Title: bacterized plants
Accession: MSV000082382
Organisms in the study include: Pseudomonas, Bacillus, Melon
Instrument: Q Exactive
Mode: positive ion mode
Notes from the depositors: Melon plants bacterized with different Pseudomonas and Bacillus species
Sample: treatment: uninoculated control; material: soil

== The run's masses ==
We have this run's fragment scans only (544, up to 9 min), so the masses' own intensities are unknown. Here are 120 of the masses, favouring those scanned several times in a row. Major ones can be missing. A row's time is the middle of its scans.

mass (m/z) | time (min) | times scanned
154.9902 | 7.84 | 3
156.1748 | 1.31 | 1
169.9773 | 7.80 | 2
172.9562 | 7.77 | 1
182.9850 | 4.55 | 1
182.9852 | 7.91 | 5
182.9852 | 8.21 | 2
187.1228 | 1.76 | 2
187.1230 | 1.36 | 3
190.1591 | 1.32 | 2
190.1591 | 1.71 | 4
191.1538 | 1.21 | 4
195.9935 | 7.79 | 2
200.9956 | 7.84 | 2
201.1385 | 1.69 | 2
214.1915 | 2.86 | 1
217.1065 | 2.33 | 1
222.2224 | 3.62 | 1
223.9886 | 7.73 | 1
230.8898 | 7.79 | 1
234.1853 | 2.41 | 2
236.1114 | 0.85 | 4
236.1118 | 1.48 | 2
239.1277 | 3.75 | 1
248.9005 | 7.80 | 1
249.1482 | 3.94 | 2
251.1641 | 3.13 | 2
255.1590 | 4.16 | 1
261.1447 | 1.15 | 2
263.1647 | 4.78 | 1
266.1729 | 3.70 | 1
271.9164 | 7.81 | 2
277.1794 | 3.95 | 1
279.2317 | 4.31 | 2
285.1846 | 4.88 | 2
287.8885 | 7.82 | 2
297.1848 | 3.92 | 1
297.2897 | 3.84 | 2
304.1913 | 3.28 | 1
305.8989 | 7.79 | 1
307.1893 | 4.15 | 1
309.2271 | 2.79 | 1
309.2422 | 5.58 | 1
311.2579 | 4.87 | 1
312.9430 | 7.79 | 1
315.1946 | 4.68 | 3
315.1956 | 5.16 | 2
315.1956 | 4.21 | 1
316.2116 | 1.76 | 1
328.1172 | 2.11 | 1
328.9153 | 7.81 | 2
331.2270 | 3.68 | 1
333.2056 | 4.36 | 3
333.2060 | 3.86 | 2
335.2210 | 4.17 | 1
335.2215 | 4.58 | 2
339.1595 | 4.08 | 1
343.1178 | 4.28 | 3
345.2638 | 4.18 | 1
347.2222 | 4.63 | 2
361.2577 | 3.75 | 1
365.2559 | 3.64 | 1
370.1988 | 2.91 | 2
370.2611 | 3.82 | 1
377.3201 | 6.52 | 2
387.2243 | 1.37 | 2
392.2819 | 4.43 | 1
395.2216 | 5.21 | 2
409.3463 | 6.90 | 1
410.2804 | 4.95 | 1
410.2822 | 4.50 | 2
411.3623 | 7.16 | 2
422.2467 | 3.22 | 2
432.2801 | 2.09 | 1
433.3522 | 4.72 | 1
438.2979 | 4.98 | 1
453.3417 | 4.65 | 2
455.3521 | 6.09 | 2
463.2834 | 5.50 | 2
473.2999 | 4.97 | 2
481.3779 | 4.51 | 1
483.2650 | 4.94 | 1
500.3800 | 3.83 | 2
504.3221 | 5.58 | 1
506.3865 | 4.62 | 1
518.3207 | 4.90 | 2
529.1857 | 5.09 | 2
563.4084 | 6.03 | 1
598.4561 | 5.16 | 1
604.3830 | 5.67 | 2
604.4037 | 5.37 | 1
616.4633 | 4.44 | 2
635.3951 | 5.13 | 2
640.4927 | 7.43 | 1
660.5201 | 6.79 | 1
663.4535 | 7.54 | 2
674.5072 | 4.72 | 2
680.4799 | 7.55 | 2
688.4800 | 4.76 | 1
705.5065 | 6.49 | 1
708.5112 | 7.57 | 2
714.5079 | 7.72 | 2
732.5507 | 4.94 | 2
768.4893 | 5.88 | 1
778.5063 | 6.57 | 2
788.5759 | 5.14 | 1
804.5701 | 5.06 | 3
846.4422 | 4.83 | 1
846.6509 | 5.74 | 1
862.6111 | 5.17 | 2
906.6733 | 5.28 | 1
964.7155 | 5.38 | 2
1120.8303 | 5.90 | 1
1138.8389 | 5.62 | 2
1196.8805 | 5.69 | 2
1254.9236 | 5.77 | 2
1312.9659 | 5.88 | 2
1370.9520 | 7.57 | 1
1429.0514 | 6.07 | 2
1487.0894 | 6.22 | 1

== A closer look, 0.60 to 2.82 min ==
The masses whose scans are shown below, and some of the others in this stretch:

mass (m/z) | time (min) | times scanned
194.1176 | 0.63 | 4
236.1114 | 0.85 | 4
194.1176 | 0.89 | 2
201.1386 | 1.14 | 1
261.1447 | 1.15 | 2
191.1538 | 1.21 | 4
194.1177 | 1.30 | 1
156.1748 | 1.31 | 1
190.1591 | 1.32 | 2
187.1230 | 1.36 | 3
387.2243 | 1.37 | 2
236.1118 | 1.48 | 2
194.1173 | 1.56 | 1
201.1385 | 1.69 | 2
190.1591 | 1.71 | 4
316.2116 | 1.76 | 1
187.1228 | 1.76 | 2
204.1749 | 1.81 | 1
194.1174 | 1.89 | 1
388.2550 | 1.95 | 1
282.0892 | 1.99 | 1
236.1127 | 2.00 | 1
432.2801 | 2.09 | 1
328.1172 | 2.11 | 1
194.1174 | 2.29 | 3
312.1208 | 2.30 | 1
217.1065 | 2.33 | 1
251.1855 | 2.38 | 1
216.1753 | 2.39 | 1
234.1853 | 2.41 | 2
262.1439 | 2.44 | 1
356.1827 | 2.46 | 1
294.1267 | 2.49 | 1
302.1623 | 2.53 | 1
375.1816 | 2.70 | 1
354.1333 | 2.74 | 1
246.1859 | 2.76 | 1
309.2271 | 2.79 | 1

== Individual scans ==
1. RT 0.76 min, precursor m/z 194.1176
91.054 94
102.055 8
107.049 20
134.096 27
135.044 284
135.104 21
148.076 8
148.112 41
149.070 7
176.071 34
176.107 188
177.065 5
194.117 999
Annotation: Peaks explained: 176.107 C11H14NO+, 135.044 C8H7O2+, 91.054 C7H7+. C11H16NO2+; most likely C11H15NO2 as [M+H]+. No structure assigned.
Possible structures for C11H15NO2 [M+H]+ (probability):
  0.13 2-phenyl-2-(propylamino)acetic acid, CCCNC(C(=O)O)c1ccccc1
  0.07 2-phenyl-2-(trimethylazaniumyl)acetate, C[N+](C)(C)C(C(=O)[O-])c1ccccc1
  0.80 not listed

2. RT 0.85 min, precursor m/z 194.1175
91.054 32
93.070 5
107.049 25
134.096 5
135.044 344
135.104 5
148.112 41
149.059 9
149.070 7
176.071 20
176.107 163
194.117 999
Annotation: Fragment formulas: 176.107 C11H14NO+, 148.112 C10H14N+, 135.044 C8H7O2+. C11H16NO2+; most likely C11H15NO2 as [M+H]+. No structure assigned.
Possible structures for C11H15NO2 [M+H]+ (probability):
  0.14 2-phenyl-2-(propylamino)acetic acid, CCCNC(C(=O)O)c1ccccc1
  0.07 2-phenyl-2-(trimethylazaniumyl)acetate, C[N+](C)(C)C(C(=O)[O-])c1ccccc1
  0.79 not listed

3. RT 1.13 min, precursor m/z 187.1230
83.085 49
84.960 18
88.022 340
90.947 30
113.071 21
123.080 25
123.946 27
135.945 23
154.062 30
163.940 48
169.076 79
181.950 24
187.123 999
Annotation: Fragments with one fitting formula: 83.085 C6H11+.

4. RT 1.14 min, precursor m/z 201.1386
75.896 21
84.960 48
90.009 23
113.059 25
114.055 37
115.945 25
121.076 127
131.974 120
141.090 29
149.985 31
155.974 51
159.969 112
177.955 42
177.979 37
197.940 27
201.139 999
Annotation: Ion formula probably C13H17N2+.

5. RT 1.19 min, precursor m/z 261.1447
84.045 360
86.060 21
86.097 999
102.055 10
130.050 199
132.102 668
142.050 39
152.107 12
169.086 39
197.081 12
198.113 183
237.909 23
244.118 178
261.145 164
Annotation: Characteristic ions: 86.097 leucine/isoleucine immonium. [M+H]+ of gamma-Glutamylleucine (C11H20N2O5); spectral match. CC(C)CC(N=C(O)CCC(N)C(=O)O)C(=O)O Isomers are not excluded. Class: Organic acids and derivatives > Carboxylic acids and derivatives.

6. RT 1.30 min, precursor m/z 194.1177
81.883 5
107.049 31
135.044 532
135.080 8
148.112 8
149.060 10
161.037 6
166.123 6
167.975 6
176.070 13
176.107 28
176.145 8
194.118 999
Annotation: Fragments: 176.107 C11H14NO+, 135.044 C8H7O2+, 107.049 C7H7O+. Ion formula C11H16NO2+; adduct and structure open.

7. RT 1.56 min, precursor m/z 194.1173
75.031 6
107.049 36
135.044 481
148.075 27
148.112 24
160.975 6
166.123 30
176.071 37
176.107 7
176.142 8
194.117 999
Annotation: Assigned product ions: 166.123 C10H16NO+, 148.075 C9H10NO+, 135.044 C8H7O2+, 107.049 C7H7O+. Ion formula C11H16NO2+; adduct and structure open.

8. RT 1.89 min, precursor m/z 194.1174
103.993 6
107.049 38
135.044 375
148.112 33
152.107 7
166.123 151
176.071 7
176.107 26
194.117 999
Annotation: Fragment formulas: 166.123 C10H16NO+, 135.044 C8H7O2+. Ion formula C11H16NO2+; adduct and structure open.

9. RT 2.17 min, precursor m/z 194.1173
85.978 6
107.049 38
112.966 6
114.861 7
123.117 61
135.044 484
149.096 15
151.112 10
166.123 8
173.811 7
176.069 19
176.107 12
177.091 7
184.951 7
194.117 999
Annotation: Assigned ions: 135.044 C8H7O2+, 123.117 C9H15+. Ion formula C11H16NO2+; adduct and structure open.

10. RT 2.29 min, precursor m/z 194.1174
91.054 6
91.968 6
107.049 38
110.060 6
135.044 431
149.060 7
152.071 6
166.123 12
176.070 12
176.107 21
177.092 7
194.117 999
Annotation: Fragment formulas: 176.107 C11H14NO+, 135.044 C8H7O2+, 107.049 C7H7O+. Ion formula C11H16NO2+; adduct and structure open.

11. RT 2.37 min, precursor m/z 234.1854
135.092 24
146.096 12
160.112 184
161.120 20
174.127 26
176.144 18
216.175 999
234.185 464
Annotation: Assigned ions: 216.175 C15H22N+, 160.112 C11H14N+. C15H24NO+; most likely C15H23NO as [M+H]+. No structure assigned.
Possible structures for C15H23NO [M+H]+ (probability):
  0.10 Cananodine, Cc1ccc2c(n1)CC(C(C)(C)O)CCC2C
  0.90 not listed

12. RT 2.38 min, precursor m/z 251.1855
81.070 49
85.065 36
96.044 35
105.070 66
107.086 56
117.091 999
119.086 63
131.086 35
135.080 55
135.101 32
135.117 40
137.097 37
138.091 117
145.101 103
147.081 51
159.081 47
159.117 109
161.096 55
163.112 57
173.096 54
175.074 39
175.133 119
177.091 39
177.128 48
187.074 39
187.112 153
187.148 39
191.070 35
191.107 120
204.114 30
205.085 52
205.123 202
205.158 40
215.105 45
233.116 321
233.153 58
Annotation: Assigned product ions: 175.133 C9H19O3+, 163.112 C11H15O+, 119.086 C9H11+, 117.091 C6H13O2+, 107.086 C8H11+, 105.070 C8H9+. C12H27O5+; most likely C12H26O5 as [M+H]+. No structure assigned.

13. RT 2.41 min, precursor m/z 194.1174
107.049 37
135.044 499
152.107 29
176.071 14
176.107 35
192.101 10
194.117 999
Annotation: Ion formula C11H16NO2+; adduct and structure open.

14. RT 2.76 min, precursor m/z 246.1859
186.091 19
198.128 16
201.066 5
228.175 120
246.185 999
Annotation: Mass differences fit H2O to 228.175. Fragments: 228.175 C16H22N+, 198.128 C14H16N+. C16H24NO+; most likely C16H23NO as [M+H]+. No structure assigned.

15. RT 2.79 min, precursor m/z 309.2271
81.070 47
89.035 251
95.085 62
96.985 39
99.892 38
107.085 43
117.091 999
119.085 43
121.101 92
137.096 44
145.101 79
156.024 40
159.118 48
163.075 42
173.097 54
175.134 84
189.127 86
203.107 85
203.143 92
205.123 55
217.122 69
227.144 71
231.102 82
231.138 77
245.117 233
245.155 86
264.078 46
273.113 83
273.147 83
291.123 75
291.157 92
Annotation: C15H33O6+; most likely C15H32O6 as [M+H]+. No structure assigned. Class: Organooxygen compounds. This scan alone may not settle the call.
Possible structures for C15H32O6 [M+H]+ (probability):
  0.18 PPG (5), CC(O)COC(C)COC(C)COC(C)COC(C)CO
  0.09 OCCCOCCCOCCCOCCCOCCCO
  0.07 CC(O)COCC(C)OC(C)COCC(C)OC(C)CO
  0.04 CC(O)COC(C)COCC(C)OCC(C)OCC(C)O
  0.03 CC(O)COCC(C)OCC(C)OCC(C)OCC(C)O (in silico)
  0.59 not listed

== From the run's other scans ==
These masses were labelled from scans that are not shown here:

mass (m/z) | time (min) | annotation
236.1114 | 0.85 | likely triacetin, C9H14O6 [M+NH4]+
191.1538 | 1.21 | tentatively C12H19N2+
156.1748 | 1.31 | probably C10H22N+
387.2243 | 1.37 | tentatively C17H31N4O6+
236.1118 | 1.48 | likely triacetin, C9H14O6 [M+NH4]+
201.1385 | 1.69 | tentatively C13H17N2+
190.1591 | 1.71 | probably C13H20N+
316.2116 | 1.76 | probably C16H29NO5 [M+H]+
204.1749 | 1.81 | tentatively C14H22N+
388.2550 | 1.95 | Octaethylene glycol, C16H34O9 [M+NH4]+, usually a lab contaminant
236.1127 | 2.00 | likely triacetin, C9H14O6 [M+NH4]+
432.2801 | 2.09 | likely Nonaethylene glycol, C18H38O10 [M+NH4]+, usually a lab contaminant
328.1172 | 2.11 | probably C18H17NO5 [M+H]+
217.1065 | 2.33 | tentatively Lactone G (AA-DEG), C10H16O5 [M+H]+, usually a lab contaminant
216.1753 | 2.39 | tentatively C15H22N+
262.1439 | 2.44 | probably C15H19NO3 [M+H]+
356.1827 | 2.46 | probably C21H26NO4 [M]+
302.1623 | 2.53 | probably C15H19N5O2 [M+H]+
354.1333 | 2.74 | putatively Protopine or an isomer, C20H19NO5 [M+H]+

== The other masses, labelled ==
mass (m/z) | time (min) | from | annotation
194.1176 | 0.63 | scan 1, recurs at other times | probably C11H15NO2 [M+H]+ (perhaps background, or a peak's tail)
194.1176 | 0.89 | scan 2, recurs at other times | probably C11H15NO2 [M+H]+ (perhaps background, or a peak's tail)
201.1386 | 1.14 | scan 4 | tentatively C13H17N2+
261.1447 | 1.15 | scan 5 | putatively gamma-Glutamylleucine or an isomer, C11H20N2O5 [M+H]+
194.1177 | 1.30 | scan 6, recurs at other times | C11H16NO2+ (perhaps background, or a peak's tail)
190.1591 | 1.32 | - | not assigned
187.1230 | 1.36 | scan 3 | not assigned
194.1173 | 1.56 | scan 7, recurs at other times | C11H16NO2+ (perhaps background, or a peak's tail)
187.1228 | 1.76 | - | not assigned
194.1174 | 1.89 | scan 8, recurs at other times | C11H16NO2+ (perhaps background, or a peak's tail)
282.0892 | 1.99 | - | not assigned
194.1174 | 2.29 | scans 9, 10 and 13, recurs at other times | C11H16NO2+ (perhaps background, or a peak's tail)
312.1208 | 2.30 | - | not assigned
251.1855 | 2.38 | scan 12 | probably C12H26O5 [M+H]+
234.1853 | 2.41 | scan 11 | probably C15H23NO [M+H]+
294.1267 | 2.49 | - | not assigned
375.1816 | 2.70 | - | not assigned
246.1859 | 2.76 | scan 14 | probably C16H23NO [M+H]+
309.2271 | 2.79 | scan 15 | probably C15H32O6 [M+H]+